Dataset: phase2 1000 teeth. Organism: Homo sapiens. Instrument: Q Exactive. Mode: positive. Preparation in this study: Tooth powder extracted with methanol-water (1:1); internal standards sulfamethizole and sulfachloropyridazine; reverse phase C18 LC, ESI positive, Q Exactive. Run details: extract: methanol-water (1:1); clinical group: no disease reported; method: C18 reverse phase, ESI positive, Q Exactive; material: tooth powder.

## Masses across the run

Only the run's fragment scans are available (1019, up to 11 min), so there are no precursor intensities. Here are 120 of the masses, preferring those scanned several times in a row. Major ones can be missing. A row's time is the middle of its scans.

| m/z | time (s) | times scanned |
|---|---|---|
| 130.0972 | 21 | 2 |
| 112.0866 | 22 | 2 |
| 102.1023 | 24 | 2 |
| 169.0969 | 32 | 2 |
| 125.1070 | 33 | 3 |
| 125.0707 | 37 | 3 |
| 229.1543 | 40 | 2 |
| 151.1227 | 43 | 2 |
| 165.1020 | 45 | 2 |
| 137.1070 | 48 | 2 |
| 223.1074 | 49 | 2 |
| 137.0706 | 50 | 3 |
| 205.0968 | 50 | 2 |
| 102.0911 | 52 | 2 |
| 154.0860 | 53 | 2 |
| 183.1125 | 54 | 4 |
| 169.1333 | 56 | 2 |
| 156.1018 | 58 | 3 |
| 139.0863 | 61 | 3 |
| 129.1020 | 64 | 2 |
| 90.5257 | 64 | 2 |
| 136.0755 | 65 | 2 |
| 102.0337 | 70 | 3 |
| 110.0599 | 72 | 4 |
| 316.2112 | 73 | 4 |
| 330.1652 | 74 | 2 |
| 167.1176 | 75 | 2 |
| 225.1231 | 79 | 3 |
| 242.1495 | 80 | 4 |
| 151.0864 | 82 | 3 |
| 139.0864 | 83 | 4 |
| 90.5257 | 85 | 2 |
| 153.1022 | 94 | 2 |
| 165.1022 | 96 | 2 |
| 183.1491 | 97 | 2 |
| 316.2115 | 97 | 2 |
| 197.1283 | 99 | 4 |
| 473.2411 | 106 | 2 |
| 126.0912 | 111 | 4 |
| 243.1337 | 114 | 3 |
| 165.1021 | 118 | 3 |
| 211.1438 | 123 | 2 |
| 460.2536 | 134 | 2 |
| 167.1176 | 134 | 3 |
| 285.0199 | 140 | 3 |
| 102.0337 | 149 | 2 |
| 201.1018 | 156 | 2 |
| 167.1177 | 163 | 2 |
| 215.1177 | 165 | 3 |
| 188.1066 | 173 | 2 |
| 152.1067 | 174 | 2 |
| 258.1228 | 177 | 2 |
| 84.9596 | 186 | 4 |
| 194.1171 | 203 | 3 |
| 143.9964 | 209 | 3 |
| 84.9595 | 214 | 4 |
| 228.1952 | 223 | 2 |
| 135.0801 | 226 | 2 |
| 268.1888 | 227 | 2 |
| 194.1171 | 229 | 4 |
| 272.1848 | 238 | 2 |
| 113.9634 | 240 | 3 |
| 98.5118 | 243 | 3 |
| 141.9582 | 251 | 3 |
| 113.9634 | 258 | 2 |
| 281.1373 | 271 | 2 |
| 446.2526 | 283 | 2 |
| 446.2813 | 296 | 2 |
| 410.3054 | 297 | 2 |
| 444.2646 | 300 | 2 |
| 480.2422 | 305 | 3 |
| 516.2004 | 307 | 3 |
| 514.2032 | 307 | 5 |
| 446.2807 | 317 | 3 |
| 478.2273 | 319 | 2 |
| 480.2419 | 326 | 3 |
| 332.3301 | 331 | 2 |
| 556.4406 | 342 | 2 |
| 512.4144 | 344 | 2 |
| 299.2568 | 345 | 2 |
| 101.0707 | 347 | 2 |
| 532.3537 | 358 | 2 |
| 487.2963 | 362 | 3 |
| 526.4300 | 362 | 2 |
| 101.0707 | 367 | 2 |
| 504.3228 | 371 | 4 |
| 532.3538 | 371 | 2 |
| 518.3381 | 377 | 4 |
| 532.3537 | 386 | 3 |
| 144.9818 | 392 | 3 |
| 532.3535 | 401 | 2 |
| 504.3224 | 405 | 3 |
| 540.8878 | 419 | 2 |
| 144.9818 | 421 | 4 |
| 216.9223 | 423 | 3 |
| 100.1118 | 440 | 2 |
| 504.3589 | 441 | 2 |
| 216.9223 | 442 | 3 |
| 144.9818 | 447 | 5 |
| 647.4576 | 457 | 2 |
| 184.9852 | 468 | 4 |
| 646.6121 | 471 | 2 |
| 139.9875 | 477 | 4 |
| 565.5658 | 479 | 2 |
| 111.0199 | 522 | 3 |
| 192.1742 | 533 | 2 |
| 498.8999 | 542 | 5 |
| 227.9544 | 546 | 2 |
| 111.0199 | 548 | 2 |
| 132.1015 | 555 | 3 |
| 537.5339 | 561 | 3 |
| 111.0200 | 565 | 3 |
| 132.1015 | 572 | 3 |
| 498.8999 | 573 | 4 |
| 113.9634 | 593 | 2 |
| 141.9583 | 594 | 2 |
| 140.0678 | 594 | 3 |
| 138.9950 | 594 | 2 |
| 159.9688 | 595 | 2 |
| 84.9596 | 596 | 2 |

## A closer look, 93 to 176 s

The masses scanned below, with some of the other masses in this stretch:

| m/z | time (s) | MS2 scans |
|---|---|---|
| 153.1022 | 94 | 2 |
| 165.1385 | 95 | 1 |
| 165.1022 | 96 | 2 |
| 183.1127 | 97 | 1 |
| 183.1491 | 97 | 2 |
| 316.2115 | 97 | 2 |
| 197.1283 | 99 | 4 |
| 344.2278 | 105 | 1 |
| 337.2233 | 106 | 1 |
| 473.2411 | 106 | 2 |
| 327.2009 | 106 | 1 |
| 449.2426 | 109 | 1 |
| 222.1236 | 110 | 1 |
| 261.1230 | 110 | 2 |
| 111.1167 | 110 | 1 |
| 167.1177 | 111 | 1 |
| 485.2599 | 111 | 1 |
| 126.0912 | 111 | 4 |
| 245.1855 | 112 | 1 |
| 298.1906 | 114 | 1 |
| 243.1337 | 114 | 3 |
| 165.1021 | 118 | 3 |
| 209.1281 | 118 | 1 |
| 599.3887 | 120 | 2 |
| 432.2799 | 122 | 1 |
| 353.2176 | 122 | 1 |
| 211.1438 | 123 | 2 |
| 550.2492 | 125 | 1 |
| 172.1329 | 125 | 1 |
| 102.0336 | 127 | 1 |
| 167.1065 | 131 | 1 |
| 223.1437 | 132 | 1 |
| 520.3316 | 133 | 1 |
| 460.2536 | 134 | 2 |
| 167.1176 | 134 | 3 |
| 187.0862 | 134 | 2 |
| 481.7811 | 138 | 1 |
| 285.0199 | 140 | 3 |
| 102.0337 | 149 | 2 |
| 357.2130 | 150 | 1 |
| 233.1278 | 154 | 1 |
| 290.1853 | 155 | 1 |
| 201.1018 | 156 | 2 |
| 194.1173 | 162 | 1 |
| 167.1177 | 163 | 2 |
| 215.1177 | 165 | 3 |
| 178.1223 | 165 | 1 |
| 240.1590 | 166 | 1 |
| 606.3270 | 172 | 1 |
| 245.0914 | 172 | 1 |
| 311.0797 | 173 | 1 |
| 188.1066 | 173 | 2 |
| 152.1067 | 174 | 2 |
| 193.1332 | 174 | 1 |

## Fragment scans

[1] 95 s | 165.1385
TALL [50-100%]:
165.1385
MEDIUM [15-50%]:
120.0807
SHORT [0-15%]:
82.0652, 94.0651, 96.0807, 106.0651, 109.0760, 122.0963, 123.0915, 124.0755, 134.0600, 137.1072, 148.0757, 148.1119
Ion C10H17N2+, likely [M+H]+ of C10H16N2; structure open. (p = 0.80).
Peak formulas, by exact mass:
165.1385: precursor
148.1119: C10H14N+ loss of NH3
137.1072: C8H13N2+ loss of C2H4
123.0915: C7H11N2+ loss of C3H6
122.0963: C8H12N+ loss of C2H5N
120.0807: C8H10N+ loss of C2H7N
109.0760: C6H9N2+ loss of C4H8
106.0651: C7H8N+ loss of C3H9N
96.0807: C6H10N+ loss of C4H7N
94.0651: C6H8N+ loss of C4H9N
82.0652: C5H8N+ loss of C5H9N

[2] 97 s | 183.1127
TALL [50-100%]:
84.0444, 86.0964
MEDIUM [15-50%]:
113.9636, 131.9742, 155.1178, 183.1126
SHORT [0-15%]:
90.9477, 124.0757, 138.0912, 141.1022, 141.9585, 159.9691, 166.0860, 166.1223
Best ion formula, uncertain: C9H15N2O2+. (p = 0.59).
Peak formulas, by exact mass:
183.1126: precursor
166.0860: C9H12NO2+ loss of NH3
155.1178: C8H15N2O+ loss of CO
141.1022: C7H13N2O+ loss of C2H2O
138.0912: C8H12NO+ loss of CH3NO
124.0757: C7H10NO+ loss of C2H5NO
86.0964: C5H12N+ loss of C4H3NO2
84.0444: C4H6NO+ loss of C5H9NO

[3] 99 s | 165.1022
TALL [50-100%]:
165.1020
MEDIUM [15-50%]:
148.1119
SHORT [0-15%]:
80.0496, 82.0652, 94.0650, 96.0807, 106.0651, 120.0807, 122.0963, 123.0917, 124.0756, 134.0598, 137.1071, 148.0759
Ion formula C9H13N2O+; adduct and structure open.

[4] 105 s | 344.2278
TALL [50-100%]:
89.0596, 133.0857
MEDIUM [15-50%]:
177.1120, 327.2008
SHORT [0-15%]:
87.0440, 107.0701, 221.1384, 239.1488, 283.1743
C14H30O8, seen as [M+NH4]+; assigned to heptaethylene glycol, OCCOCCOCCOCCOCCOCCOCCO. (p = 0.96). Likely class: Organooxygen compounds.
Candidates for C14H30O8 [M+NH4]+, with the chance of each:
heptaethylene glycol, OCCOCCOCCOCCOCCOCCOCCO (96%)
other (4%)
Peak formulas, by exact mass:
327.2008: C14H31O8+ loss of NH3
283.1743: C12H27O7+ loss of C2H7NO
239.1488: C10H23O6+
177.1120: C8H17O4+
133.0857: C6H13O3+
89.0596: C4H9O2+

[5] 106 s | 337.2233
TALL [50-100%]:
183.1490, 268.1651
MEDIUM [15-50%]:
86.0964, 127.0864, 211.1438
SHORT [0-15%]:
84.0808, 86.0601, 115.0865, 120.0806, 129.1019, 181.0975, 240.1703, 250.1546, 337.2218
Candidate ion formulas, none certain: C17H29N4O3+, score 0.71. Top candidate: [M+H]+ of C17H28N4O3. Assuming C17H29N4O3+: fragment formulas: 268.1651 C13H22N3O3+, 250.1546 C13H20N3O2+, 211.1438 C11H19N2O2+, 183.1490 C10H19N2O+, 129.1019 C6H13N2O+, 127.0864 C6H11N2O+, 120.0806 C8H10N+, 86.0964 C5H12N+. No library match.

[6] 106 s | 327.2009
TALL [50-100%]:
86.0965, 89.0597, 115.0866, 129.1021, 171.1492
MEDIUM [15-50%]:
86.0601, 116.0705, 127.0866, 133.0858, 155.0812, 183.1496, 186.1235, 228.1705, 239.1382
Comes out with scan 4, and together they fit one molecule, C14H30O8, as [M+NH4]+ there and [M+H]+ here. Without that clue: Candidate ion formulas, none certain: C15H27N4O4+, score 0.67. Top candidate: [M+H]+ of C15H26N4O4. Assuming C15H27N4O4+: assigned ions: 239.1382 C12H19N2O3+, 228.1705 C11H22N3O2+, 186.1235 C8H16N3O2+, 183.1496 C10H19N2O+, 171.1492 C9H19N2O+, 155.0812 C7H11N2O2+, 129.1021 C6H13N2O+, 127.0866 C6H11N2O+, 116.0705 C5H10NO2+, 115.0866 C5H11N2O+, 86.0965 C5H12N+, 86.0601 C4H8NO+. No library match.

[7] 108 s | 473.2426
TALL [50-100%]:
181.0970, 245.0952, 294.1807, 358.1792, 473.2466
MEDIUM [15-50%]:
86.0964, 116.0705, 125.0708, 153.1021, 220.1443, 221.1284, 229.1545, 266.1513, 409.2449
By mass alone: 153.1021 C8H13N2O+, 125.0708 C6H9N2O+, 116.0705 C5H10NO2+, 86.0964 C5H12N+. Candidate ion formulas, none certain: C21H37N4O6S+, score 0.17. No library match.

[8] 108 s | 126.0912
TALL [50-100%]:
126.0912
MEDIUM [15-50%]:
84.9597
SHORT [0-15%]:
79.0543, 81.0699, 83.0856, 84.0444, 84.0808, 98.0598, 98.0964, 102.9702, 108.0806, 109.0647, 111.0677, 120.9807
Ion C7H12NO+, likely [M+H]+ of C7H11NO; structure open. (p = 0.85).
Peak formulas, by exact mass:
126.0912: precursor
109.0647: C7H9O+ loss of NH3
108.0806: C7H10N+ loss of H2O
98.0964: C6H12N+ loss of CO
84.0808: C5H10N+ loss of C2H2O
84.0444: C4H6NO+ loss of C3H6
83.0856: C6H11+ loss of HNCO
81.0699: C6H9+ loss of CH3NO
79.0543: C6H7+ loss of CH5NO

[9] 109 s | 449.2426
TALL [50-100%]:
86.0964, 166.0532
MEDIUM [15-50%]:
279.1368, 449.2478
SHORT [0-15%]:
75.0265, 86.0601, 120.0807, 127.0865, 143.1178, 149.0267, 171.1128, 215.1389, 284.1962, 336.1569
Ion C19H37N4O6S+, likely [M+H]+ of C19H36N4O6S; structure open. (p = 0.82). Likely class: Polypeptides.
Candidates for C19H36N4O6S [M+H]+, with the chance of each:
CC(C)CC(N)C(=O)NCC(=O)NC(CC(C)C)C(=O)NC(CCS(C)=O)C(=O)O (in silico) (8%)
CCC(C)C(N)C(=O)NCC(=O)NC(CC(C)C)C(=O)NC(CCS(C)=O)C(=O)O (in silico) (3%)
other (89%)
Peak formulas, by exact mass:
336.1569: C13H26N3O5S+
284.1962: C14H26N3O3+
279.1368: C11H23N2O4S+
215.1389: C10H19N2O3+
171.1128: C8H15N2O2+
166.0532: C5H12NO3S+
149.0267: C5H9O3S+
143.1178: C7H15N2O+
127.0865: C6H11N2O+
120.0807: C8H10N+
86.0964: C5H12N+
86.0601: C4H8NO+
75.0265: C3H7S+

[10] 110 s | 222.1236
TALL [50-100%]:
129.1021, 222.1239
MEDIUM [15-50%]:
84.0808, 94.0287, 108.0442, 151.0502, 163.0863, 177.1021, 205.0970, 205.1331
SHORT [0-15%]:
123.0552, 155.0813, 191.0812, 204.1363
Ion C11H16N3O2+, likely [M+H]+ of C11H15N3O2; structure open. (p = 0.77).
Peak formulas, by exact mass:
222.1239: precursor
205.0970: C11H13N2O2+ loss of NH3
191.0812: C10H11N2O2+ loss of CH5N
177.1021: C10H13N2O+ loss of CH3NO
163.0863: C9H11N2O+ loss of C2H5NO
155.0813: C7H11N2O2+ loss of C4H5N
151.0502: C7H7N2O2+ loss of C4H9N
129.1021: C6H13N2O+ loss of C5H3NO
123.0552: C6H7N2O+ loss of C5H9NO
108.0442: C6H6NO+
94.0287: C5H4NO+
84.0808: C5H10N+

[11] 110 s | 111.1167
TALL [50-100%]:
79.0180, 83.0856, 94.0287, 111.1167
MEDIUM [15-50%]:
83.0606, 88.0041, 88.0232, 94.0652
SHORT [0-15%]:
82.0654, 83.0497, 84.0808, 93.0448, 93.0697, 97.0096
Ion formula C8H15+; adduct and structure open. A better scan would help confirm this.

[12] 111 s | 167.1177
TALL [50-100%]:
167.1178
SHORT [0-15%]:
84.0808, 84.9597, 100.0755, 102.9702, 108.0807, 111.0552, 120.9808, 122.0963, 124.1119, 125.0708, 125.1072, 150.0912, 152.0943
Ion C9H15N2O+, likely [M+H]+ of C9H14N2O; structure open. (p = 0.88).
Peak formulas, by exact mass:
167.1178: precursor
152.0943: C8H12N2O+•
150.0912: C9H12NO+ loss of NH3
125.1072: C7H13N2+ loss of C2H2O
125.0708: C6H9N2O+ loss of C3H6
124.1119: C8H14N+ loss of HNCO
122.0963: C8H12N+ loss of CH3NO
111.0552: C5H7N2O+ loss of C4H8
108.0807: C7H10N+ loss of C2H5NO
100.0755: C5H10NO+ loss of C4H5N
84.0808: C5H10N+ loss of C4H5NO

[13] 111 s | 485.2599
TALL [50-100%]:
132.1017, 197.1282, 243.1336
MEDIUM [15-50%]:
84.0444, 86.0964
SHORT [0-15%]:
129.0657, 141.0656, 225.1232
Best ion formula, uncertain: C22H37N4O8+. (p = 0.90). Likely class: Carboxylic acids and derivatives.
Peak formulas, by exact mass:
243.1336: C11H19N2O4+
225.1232: C11H17N2O3+
197.1282: C10H17N2O2+
141.0656: C6H9N2O2+
132.1017: C6H14NO2+
129.0657: C5H9N2O2+
86.0964: C5H12N+
84.0444: C4H6NO+

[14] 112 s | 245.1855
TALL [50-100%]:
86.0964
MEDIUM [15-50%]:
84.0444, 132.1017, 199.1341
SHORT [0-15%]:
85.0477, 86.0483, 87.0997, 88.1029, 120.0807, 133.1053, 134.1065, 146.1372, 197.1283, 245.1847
Likely Leucylleucine, CC(C)CC(N)C(=O)NC(CC(C)C)C(=O)O or a close isomer (C12H24N2O3, [M+H]+). (p = 0.81). Likely class: Carboxylic acids and derivatives.
Candidates for C12H24N2O3 [M+H]+, with the chance of each:
Leucylleucine, CC(C)CC(N)C(=O)NC(CC(C)C)C(=O)O (23%)
H-Leu-Ile-OH, CCC(C)C(NC(=O)C(N)CC(C)C)C(=O)O (11%)
H-Ile-Leu-OH, CCC(C)C(N)C(=O)NC(CC(C)C)C(=O)O (6%)
Isoleucylisoleucine, CCC(C)C(N)C(=O)NC(C(=O)O)C(C)CC (3%)
other (57%)
Peak formulas, by exact mass:
245.1847: precursor
197.1283: C10H17N2O2+
132.1017: C6H14NO2+
120.0807: C8H10N+
86.0964: C5H12N+
84.0444: C4H6NO+

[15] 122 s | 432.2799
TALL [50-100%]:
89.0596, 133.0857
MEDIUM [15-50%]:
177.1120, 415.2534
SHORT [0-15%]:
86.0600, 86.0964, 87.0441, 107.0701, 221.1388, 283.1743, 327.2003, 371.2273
[M+NH4]+ of C18H38O10, probably Nonaethylene glycol, OCCOCCOCCOCCOCCOCCOCCOCCOCCO. (p = 0.88). Likely class: Organooxygen compounds.
Candidates for C18H38O10 [M+NH4]+, with the chance of each:
Nonaethylene glycol, OCCOCCOCCOCCOCCOCCOCCOCCOCCO (88%)
other (12%)
Peak formulas, by exact mass:
415.2534: C18H39O10+ loss of NH3
177.1120: C8H17O4+
133.0857: C6H13O3+
89.0596: C4H9O2+
87.0441: C4H7O2+

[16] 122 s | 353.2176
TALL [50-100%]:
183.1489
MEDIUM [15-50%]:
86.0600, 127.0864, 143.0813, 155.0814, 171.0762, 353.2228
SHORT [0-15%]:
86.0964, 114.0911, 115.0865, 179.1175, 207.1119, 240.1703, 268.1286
Ion C17H29N4O4+, likely [M+H]+ of C17H28N4O4; structure open. (p = 0.81). Likely class: Carboxylic acids and derivatives.
Peak formulas, by exact mass:
268.1286: C12H18N3O4+ loss of C5H11N
240.1703: C12H22N3O2+
207.1119: C11H15N2O2+
183.1489: C10H19N2O+
179.1175: C10H15N2O+
171.0762: C7H11N2O3+
155.0814: C7H11N2O2+
143.0813: C6H11N2O2+
127.0864: C6H11N2O+
115.0865: C5H11N2O+
114.0911: C6H12NO+
86.0964: C5H12N+
86.0600: C4H8NO+

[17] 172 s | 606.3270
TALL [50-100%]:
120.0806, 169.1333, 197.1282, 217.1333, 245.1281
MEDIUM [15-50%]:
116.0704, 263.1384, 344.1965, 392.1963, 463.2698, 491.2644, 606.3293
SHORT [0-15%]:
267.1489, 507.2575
Ion C33H44N5O6+, likely [M+H]+ of C33H43N5O6; structure open. (p = 1.00). Likely class: Polypeptides.
Candidates for C33H43N5O6 [M+H]+, with the chance of each:
CC(C)C(N)C(=O)N1CCCC1C(=O)NC(Cc1ccccc1)C(=O)NC(Cc1ccccc1)C(=O)N1CCCC1C(=O)O (in silico) (22%)
other (78%)
Peak formulas, by exact mass:
606.3293: precursor
507.2575: C28H35N4O5+ loss of C5H9NO
491.2644: C28H35N4O4+
463.2698: C27H35N4O3+
392.1963: C23H26N3O3+
344.1965: C19H26N3O3+
267.1489: C17H19N2O+
263.1384: C14H19N2O3+
245.1281: C14H17N2O2+
217.1333: C13H17N2O+
197.1282: C10H17N2O2+
169.1333: C9H17N2O+
120.0806: C8H10N+
116.0704: C5H10NO2+

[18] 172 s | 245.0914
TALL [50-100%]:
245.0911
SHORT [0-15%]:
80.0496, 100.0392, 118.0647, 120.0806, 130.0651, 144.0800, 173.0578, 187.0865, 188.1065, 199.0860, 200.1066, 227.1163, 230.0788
Best ion formula, uncertain: C13H13N2O3+. (p = 0.81).
Peak formulas, by exact mass:
245.0911: precursor
199.0860: C12H11N2O+ loss of CH2O2
187.0865: C11H11N2O+ loss of C2H2O2
144.0800: C10H10N+
130.0651: C9H8N+
120.0806: C8H10N+
118.0647: C8H8N+
100.0392: C4H6NO2+
80.0496: C5H6N+

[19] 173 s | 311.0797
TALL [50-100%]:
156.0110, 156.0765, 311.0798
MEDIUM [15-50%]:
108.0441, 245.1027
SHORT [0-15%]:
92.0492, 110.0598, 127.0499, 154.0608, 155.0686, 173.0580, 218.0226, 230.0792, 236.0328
Level 2: Sulfadimethoxine | C12H14N4O4S | [M+H]+ | COc1cc(NS(=O)(=O)c2ccc(N)cc2)nc(OC)n1. Class: Benzenoids / Benzene and substituted derivatives.
Peak formulas, by exact mass:
311.0798: precursor
245.1027: C12H13N4O2+ loss of H2O2S
218.0226: C6H8N3O4S+ loss of C6H7N
156.0765: C6H10N3O2+
156.0110: C6H6NO2S+
154.0608: C6H8N3O2+
127.0499: C5H7N2O2+
110.0598: C6H8NO+
108.0441: C6H6NO+
92.0492: C6H6N+

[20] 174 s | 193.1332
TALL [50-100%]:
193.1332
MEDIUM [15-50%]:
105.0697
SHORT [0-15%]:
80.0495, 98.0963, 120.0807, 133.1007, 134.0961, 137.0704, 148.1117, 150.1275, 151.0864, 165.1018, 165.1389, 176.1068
Ion formula C11H17N2O+; adduct and structure open. (p = 0.99).
Peak formulas, by exact mass:
193.1332: precursor
176.1068: C11H14NO+ loss of NH3
165.1389: C10H17N2+ loss of CO
165.1018: C9H13N2O+ loss of C2H4
151.0864: C8H11N2O+ loss of C3H6
150.1275: C10H16N+ loss of HNCO
148.1117: C10H14N+ loss of CH3NO
137.0704: C7H9N2O+ loss of C4H8
134.0961: C9H12N+ loss of C2H5NO
133.1007: C10H13+ loss of CH4N2O
120.0807: C8H10N+ loss of C3H7NO
105.0697: C8H9+ loss of C3H8N2O
98.0963: C6H12N+ loss of C5H5NO
80.0495: C5H6N+

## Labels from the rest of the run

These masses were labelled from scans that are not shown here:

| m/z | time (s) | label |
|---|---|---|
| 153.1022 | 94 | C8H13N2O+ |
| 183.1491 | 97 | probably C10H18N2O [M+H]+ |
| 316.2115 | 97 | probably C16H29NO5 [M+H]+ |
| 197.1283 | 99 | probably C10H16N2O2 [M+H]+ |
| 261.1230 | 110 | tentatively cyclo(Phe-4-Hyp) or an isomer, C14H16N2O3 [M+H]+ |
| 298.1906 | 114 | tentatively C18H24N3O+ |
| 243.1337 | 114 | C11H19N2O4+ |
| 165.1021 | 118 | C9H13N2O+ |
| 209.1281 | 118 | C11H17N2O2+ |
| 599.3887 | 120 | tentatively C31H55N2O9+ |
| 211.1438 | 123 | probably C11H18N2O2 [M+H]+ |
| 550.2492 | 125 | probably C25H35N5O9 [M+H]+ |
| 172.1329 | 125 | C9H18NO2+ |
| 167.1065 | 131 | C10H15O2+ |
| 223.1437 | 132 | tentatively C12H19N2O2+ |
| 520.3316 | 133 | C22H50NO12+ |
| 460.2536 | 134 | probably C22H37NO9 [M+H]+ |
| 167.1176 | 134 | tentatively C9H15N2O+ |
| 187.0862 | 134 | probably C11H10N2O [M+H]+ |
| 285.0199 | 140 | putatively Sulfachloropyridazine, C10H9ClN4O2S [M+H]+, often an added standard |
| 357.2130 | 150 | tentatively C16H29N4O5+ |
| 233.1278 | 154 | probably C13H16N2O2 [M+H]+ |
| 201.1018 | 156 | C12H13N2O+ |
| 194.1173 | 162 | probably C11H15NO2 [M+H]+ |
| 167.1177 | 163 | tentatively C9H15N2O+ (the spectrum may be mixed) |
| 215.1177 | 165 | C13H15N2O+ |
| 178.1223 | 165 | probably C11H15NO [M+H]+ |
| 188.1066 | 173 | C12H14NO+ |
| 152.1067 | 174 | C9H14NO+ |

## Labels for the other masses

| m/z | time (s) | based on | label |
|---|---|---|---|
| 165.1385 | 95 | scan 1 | probably C10H16N2 [M+H]+ |
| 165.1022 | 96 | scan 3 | probably C9H13N2O+ |
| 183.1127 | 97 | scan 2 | tentatively C9H15N2O2+ |
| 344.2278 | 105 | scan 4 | heptaethylene glycol, C14H30O8 [M+NH4]+, usually a lab contaminant |
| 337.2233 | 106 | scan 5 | not assigned |
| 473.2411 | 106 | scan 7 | not assigned |
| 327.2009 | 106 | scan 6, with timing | probably [M+H]+ of the molecule that gives 344.2278 (heptaethylene glycol), usually a lab contaminant |
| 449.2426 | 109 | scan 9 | probably C19H36N4O6S [M+H]+ |
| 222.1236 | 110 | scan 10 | probably C11H15N3O2 [M+H]+ |
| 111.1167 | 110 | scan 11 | probably C8H15+ |
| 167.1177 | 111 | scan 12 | probably C9H14N2O [M+H]+ |
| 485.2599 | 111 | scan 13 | tentatively C22H37N4O8+ |
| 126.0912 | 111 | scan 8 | probably C7H11NO [M+H]+ |
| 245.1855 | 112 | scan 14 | likely Leucylleucine or an isomer, C12H24N2O3 [M+H]+ |
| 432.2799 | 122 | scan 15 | likely Nonaethylene glycol, C18H38O10 [M+NH4]+, usually a lab contaminant |
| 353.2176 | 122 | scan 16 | probably C17H28N4O4 [M+H]+ |
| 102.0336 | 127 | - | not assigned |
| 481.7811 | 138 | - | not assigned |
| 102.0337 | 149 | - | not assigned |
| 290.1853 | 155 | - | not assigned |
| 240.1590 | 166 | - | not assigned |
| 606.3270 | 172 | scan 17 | probably C33H43N5O6 [M+H]+ |
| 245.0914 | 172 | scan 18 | tentatively C13H13N2O3+ |
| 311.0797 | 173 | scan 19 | putatively Sulfadimethoxine, C12H14N4O4S [M+H]+, often an added standard |
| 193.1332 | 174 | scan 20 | C11H17N2O+ |

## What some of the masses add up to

- At 105 s, 2 masses probably come from one molecule, heptaethylene glycol (C14H30O8), usually a lab contaminant: 344.2278 [M+NH4]+ and 327.2009 [M+H]+.